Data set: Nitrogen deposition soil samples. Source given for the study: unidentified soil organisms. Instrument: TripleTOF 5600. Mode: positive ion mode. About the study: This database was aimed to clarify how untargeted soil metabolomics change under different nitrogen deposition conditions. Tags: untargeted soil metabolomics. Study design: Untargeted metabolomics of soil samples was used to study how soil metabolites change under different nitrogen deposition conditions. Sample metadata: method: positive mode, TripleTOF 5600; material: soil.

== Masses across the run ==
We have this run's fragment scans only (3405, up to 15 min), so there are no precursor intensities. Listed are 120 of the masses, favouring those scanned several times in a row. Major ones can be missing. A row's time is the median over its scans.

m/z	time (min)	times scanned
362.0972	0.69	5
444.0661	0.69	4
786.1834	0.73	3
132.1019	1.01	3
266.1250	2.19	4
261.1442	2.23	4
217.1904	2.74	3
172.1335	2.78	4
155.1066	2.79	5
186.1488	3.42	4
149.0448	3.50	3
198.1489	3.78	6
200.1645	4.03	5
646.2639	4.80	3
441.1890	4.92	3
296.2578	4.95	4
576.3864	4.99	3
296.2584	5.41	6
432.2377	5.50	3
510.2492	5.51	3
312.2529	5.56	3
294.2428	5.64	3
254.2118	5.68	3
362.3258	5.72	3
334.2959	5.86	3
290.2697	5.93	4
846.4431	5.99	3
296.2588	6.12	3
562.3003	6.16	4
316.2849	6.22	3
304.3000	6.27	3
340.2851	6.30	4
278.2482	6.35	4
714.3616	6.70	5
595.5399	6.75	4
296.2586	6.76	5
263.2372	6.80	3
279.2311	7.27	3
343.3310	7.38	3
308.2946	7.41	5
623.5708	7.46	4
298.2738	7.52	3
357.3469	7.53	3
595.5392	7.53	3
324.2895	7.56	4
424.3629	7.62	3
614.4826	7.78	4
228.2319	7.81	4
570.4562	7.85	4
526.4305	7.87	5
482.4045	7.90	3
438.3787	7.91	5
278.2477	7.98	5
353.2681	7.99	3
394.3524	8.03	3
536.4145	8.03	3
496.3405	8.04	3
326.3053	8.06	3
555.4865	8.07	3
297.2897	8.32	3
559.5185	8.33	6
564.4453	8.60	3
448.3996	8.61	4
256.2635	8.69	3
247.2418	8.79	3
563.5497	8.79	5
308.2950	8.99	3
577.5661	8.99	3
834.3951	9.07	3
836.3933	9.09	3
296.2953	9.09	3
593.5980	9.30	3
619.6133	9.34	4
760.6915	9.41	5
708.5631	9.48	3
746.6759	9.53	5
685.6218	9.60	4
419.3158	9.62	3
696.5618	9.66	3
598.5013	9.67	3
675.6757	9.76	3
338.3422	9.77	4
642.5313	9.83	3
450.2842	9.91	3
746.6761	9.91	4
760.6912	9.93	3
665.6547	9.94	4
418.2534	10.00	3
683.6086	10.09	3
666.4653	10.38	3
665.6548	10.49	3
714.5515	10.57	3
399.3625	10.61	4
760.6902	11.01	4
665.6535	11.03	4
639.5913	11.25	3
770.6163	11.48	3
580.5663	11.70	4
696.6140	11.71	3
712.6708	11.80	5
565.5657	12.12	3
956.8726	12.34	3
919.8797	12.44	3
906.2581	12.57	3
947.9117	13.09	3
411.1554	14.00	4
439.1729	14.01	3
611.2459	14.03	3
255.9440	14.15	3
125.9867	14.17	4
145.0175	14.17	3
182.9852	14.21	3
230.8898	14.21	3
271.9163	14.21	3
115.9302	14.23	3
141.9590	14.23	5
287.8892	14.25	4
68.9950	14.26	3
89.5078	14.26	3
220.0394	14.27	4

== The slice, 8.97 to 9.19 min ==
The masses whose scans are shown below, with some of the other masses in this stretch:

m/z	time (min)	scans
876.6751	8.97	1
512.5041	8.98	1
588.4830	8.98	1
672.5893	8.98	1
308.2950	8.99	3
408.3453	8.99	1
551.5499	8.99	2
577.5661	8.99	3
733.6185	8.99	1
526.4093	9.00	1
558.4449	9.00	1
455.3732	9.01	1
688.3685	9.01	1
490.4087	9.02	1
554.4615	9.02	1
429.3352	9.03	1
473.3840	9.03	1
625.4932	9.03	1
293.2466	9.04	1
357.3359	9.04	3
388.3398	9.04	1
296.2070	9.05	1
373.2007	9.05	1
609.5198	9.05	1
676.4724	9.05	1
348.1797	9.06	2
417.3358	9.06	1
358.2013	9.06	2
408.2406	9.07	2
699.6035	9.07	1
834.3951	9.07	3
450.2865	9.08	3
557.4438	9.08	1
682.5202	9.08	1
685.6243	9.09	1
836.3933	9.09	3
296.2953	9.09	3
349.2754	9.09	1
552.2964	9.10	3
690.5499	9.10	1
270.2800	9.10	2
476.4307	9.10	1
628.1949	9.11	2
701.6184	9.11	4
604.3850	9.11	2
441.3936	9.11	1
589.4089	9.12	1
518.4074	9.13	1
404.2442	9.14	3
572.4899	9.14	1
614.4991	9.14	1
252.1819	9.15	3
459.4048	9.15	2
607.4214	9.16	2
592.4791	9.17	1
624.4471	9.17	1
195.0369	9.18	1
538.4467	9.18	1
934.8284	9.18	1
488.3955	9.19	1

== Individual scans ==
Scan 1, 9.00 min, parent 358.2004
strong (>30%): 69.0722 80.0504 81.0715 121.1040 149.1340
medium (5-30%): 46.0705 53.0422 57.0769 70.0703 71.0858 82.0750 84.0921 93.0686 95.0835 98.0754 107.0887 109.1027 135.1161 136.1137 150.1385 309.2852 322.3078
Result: Fragment formulas: 135.1161 C10H15+, 93.0686 C7H9+, 80.0504 C5H6N+, 71.0858 C5H11+. Ion formula probably C21H28NO4+. Some main peaks are unassigned, so the spectrum may be mixed.

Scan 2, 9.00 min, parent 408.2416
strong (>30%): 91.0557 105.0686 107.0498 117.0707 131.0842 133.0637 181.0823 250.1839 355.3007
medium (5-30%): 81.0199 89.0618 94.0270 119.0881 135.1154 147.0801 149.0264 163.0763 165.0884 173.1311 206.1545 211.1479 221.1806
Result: Ion formula C22H34NO6+; adduct and structure open. This scan alone may not settle the call.

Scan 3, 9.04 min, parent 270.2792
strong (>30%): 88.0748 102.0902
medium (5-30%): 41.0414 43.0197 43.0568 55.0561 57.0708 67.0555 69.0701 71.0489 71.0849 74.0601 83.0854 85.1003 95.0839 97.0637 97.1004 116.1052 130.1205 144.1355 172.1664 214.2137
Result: Candidate ion formulas, none certain: C17H36NO+, score 0.53. If right, neutral C17H35NO, [M+H]+. If C17H36NO+: fragment formulas: 102.0902 C5H12NO+, 88.0748 C4H10NO+.

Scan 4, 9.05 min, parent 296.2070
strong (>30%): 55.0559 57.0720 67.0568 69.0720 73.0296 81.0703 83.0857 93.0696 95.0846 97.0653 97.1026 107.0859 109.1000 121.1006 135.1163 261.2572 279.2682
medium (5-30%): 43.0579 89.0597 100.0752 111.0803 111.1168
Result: Small ions: 107.0859 C8H11+, 97.1026 C7H13+, 83.0857 C6H11+, 81.0703 C6H9+, 73.0296 C3H5O2+.

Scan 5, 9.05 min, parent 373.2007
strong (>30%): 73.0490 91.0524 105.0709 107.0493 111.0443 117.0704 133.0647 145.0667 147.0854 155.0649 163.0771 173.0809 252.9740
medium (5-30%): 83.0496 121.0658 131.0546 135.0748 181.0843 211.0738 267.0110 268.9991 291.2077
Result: Peaks explained: 173.0809 C8H13O4+, 133.0647 C9H9O+, 107.0493 C7H7O+, 105.0709 C8H9+. Ion C22H29O5+, likely [M+H]+ of C22H28O5; structure open.

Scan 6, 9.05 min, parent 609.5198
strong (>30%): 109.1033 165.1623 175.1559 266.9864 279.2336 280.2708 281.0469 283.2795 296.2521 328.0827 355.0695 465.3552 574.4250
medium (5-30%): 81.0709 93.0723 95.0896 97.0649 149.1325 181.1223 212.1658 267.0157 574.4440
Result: Small ions: 149.1325 C11H17+, 81.0709 C6H9+.

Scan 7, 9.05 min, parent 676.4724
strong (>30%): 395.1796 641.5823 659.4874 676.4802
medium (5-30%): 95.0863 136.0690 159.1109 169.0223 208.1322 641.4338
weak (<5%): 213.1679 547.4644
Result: Neutral losses: H2O + NH3 to 641.4338. Small ions: 95.0863 C7H11+.

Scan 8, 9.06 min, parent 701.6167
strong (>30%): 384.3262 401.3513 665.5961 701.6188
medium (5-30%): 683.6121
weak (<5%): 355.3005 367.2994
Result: Neutral losses: 2 H2O to 665.5961. Assigned ions: 665.5961 C44H77N2O2+, 401.3513 C26H45N2O+, 384.3262 C26H42NO+. Tentatively CCCCCCC(O)CCCCCCCCCCC(=O)NCc1cccc(CNC(=O)CCCCCCCCCCC(O)CCCCCC)c1 or a related isomer (C44H80N2O4, [M+H]+). Class: Fatty Acyls.

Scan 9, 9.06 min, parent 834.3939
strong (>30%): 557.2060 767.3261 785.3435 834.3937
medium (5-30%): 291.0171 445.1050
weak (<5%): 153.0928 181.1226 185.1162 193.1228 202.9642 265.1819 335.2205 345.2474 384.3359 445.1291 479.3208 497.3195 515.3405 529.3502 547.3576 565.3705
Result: Assigned product ions: 785.3435 C40H59Cl2O11+, 557.2060 C28H39Cl2O7+. Ion formula probably C41H66Cl2NO12+.
Structure candidates for C41H62Cl2O12 [M+NH4]+, most likely first:
  COC1CC(CC2OC(C(C)C(=O)O)C(C)CC2C)OC2(OC(C)(C3CCC(C)(C(O)C(OC)C(C)OC(=O)c4c(C)c(Cl)cc(Cl)c4O)O3)CC2C)C1C: 19%
  not listed: 81%

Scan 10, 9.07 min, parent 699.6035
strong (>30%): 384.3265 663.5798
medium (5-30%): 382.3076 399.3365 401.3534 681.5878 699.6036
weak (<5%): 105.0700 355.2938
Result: Neutral losses: 2 H2O to 663.5798. Ion formula probably C44H79N2O4+. Another ion of the same compound would help confirm this.

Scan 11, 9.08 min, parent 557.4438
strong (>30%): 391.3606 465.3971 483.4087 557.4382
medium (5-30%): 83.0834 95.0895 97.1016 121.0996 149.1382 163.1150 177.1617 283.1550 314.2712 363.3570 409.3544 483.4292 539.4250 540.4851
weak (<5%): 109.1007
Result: Small ions: 149.1382 C5H17N4O+, 97.1016 C7H13+.

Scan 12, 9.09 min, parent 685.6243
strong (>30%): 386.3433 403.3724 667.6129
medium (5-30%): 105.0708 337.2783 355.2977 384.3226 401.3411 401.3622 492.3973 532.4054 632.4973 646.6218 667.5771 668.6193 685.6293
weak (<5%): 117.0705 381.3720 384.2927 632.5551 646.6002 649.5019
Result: Neutral losses: H2O to 667.6129. Assigned ions: 667.6129 C44H79N2O2+, 401.3411 C27H45O2+, 386.3433 C26H44NO+, 384.3226 C26H42NO+, 381.3720 C25H49O2+, 105.0708 C8H9+. Ion C44H81N2O3+, likely [M+H]+ of C44H80N2O3; structure open. Class: Fatty Acyls.
Structure candidates for C44H80N2O3 [M+H]+, most likely first:
  CCCCCCCCCCCCCCCCCC(=O)NCc1cccc(CNC(=O)CCCCCCCCCCC(O)CCCCCC)c1: 22%
  CCCCCCCCCCCCCCCCCC(=O)NCc1cccc(CNC(=O)CCCCCCCCCCCCCCCCCO)c1 (in silico): 3%
  not listed: 75%

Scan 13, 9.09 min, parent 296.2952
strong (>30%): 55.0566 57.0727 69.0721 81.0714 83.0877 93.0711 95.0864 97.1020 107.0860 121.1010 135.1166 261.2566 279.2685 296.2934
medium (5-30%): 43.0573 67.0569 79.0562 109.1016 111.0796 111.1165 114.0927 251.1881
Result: Neutral losses: NH3 to 279.2685, H2O + NH3 to 261.2566. Assigned ions: 261.2566 C19H33+, 97.1020 C7H13+, 81.0714 C6H9+. Ion formula C19H38NO+; adduct and structure open. Class: Fatty Acyls.

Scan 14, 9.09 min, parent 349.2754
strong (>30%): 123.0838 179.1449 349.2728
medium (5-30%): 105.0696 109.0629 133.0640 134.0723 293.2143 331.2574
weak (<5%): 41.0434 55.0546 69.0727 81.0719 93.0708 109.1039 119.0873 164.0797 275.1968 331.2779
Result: Neutral losses: C4H8 to 293.2143. Ion formula probably C22H37O3+. This scan alone may not settle the call.

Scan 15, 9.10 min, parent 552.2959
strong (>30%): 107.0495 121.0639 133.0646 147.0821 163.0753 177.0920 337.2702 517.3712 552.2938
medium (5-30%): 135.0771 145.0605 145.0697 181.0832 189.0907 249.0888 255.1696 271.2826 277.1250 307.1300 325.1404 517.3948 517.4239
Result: Ion formula probably C32H42NO7+. This scan alone may not settle the call.

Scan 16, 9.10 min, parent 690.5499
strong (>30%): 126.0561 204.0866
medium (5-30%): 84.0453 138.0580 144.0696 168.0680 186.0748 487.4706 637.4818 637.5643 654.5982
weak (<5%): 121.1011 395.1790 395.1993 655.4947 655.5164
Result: Neutral losses: C8H13NO5 to 487.4706. Small ions: 126.0561 C6H8NO2+, 84.0453 C4H6NO+.

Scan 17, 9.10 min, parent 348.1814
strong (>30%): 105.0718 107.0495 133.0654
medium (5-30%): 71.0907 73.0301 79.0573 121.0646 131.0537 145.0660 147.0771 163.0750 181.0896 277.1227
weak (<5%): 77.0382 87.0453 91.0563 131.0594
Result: Assigned ions: 133.0654 C9H9O+, 107.0495 C7H7O+. Ion C19H26NO5+, likely [M+NH4]+ of C19H22O5; structure open.
Structure candidates for C19H22O5 [M+NH4]+, most likely first:
  OCC(O)COc1ccc(Cc2ccc(OCC3CO3)cc2)cc1: 13%
  OCC(O)COc1ccccc1Cc1ccccc1OCC1CO1: 6%
  OCC(O)COc1ccccc1Cc1ccc(OCC2CO2)cc1: 5%
  not listed: 76%

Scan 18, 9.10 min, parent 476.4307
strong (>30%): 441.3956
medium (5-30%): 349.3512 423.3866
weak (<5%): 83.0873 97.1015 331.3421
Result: Neutral losses: H2O + NH3 to 441.3956. Ion formula probably C27H58NO5+. Another ion of the same compound would help confirm this.

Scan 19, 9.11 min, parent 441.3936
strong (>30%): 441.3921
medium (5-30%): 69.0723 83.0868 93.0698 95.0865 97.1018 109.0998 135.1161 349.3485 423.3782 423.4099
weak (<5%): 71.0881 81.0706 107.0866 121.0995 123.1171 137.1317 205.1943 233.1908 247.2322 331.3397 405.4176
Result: Peaks explained: 349.3485 C24H45O+, 135.1161 C10H15+, 109.0998 C8H13+, 97.1018 C7H13+, 95.0865 C7H11+, 83.0868 C6H11+. Ion formula C27H53O4+; adduct and structure open. Class: Glycerolipids.

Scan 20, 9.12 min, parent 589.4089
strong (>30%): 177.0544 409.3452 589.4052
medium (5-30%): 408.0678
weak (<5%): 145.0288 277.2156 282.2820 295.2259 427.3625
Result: Ion formula C35H57O7+; adduct and structure open. Another ion of the same compound would help confirm this.

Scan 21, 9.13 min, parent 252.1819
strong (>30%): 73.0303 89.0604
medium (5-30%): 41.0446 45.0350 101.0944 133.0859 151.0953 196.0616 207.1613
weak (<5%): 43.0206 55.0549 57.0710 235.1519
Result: Neutral losses: CH3NO to 207.1613. Ion formula probably C11H26NO5+. Another ion of the same compound would help confirm this. Some main peaks are unassigned, so the spectrum may be mixed.

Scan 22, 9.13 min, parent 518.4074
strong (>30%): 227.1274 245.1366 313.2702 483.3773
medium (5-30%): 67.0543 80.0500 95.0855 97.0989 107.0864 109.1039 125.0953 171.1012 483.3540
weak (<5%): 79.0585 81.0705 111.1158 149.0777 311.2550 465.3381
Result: Ion formula C28H56NO7+; adduct and structure open. This scan alone may not settle the call.

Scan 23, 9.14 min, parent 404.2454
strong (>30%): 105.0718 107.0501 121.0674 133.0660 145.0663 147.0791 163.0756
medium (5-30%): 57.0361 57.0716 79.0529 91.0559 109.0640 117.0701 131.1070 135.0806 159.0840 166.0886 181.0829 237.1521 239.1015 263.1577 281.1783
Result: Fragment formulas: 163.0756 C10H11O2+, 147.0791 C10H11O+, 133.0660 C9H9O+. Ion C23H34NO5+, likely [M+H]+ of C23H33NO5; structure open.

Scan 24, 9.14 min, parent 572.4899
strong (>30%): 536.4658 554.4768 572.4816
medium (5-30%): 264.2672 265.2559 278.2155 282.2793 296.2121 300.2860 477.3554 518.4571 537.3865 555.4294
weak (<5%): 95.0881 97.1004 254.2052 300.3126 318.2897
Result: Neutral losses: H2O to 554.4768, 2 H2O to 536.4658, 3 H2O to 518.4571. Peaks explained: 554.4768 C33H64NO5+, 536.4658 C33H62NO4+, 518.4571 C33H60NO3+, 264.2672 C18H34N+. A weak lead: Cer 33:1;O5, C33H65NO6, [M+H]+.

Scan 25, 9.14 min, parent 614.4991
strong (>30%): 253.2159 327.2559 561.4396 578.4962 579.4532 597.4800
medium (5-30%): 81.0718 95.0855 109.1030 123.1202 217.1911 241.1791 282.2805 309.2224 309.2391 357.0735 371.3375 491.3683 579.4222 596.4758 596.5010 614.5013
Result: Fragment formulas: 253.2159 C16H29O2+, 95.0855 C7H11+. Ion formula probably C35H68NO7+.

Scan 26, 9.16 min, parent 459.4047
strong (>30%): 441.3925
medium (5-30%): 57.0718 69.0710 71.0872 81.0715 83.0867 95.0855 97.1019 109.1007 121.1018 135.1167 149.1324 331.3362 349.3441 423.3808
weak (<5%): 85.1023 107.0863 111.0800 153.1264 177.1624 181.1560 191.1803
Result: Neutral losses: H2O to 441.3925, 2 H2O to 423.3808. Assigned ions: 441.3925 C27H53O4+, 423.3808 C27H51O3+, 349.3441 C24H45O+, 331.3362 C24H43+. Likely the lipid MG 24:0;O (C27H54O5, [M+H]+).

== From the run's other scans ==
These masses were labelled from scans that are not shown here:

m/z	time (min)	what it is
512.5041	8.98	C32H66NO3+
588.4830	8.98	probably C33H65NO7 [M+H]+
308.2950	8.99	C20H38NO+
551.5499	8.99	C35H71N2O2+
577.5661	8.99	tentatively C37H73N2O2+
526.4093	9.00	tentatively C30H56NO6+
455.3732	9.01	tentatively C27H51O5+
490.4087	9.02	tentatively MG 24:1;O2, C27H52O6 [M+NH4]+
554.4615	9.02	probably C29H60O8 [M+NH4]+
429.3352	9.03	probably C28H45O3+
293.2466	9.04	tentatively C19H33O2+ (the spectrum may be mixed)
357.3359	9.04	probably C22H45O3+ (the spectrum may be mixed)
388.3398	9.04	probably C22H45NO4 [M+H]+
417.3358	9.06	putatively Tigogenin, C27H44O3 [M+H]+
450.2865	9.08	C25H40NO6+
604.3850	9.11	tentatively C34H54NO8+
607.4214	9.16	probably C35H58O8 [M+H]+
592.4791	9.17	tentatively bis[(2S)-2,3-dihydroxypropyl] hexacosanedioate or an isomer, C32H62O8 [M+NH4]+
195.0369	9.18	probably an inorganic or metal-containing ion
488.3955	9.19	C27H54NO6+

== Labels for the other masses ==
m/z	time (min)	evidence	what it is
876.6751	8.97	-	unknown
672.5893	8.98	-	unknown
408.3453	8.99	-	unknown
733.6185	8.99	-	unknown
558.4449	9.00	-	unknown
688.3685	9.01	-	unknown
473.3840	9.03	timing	probably [M+H]+ of the molecule that gives 490.4087 (tentatively MG 24:1;O2)
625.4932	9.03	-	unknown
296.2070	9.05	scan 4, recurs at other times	unknown (perhaps background, or a peak's tail)
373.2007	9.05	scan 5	probably C22H28O5 [M+H]+
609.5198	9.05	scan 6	unknown
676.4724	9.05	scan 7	unknown
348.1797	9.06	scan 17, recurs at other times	probably C19H22O5 [M+NH4]+ (perhaps background, or a peak's tail)
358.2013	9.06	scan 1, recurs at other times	tentatively C21H28NO4+ (the spectrum may be mixed) (perhaps background, or a peak's tail)
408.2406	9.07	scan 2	probably C22H34NO6+
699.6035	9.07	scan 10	tentatively C44H79N2O4+
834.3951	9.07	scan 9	tentatively C41H66Cl2NO12+
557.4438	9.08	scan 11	unknown
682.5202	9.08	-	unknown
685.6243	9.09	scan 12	probably C44H80N2O3 [M+H]+
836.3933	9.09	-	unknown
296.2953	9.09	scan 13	C19H38NO+
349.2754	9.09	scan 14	tentatively C22H37O3+
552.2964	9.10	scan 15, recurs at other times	tentatively C32H42NO7+ (perhaps background, or a peak's tail)
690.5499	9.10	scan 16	unknown
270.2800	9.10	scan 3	unknown
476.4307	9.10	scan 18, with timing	probably [M+NH4]+ of the molecule that gives 459.4048 (likely MG 24:0;O)
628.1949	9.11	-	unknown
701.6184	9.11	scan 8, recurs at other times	tentatively CCCCCCC(O)CCCCCCCCCCC(=O)NCc1cccc(CNC(=O)CCCCCCCCCCC(O)CCCCCC)c1 or an isomer, C44H80N2O4 [M+H]+, usually a lab contaminant (perhaps background, or a peak's tail)
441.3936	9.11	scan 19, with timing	probably [M+H-H2O]+ of the molecule that gives 459.4048 (likely MG 24:0;O)
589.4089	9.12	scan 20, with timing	probably [M+H-H2O]+ of the molecule that gives 607.4214 (C35H58O8)
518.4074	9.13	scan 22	probably C28H56NO7+
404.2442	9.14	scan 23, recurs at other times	probably C23H33NO5 [M+H]+ (perhaps background, or a peak's tail)
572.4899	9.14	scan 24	tentatively Cer 33:1;O5, C33H65NO6 [M+H]+
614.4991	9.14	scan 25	tentatively C35H68NO7+
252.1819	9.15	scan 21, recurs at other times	tentatively C11H26NO5+ (the spectrum may be mixed) (perhaps background, or a peak's tail)
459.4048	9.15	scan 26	likely MG 24:0;O, C27H54O5 [M+H]+
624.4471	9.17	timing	probably [M+NH4]+ of the molecule that gives 607.4214 (C35H58O8)
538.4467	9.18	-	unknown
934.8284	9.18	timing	probably [2M+NH4]+ of the molecule that gives 459.4048 (likely MG 24:0;O)

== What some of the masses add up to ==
- At 9.02 min, 2 masses probably come from one molecule, tentatively MG 24:1;O2 (C27H52O6): 490.4087 [M+NH4]+ and 473.3840 [M+H]+.
- At 9.15 min, 4 masses probably come from one molecule, likely MG 24:0;O (C27H54O5): 459.4048 [M+H]+, 476.4307 [M+NH4]+, 441.3936 [M+H-H2O]+ and 934.8284 [2M+NH4]+.
- At 9.16 min, 3 masses probably come from one molecule, C35H58O8: 607.4214 [M+H]+, 624.4471 [M+NH4]+ and 589.4089 [M+H-H2O]+.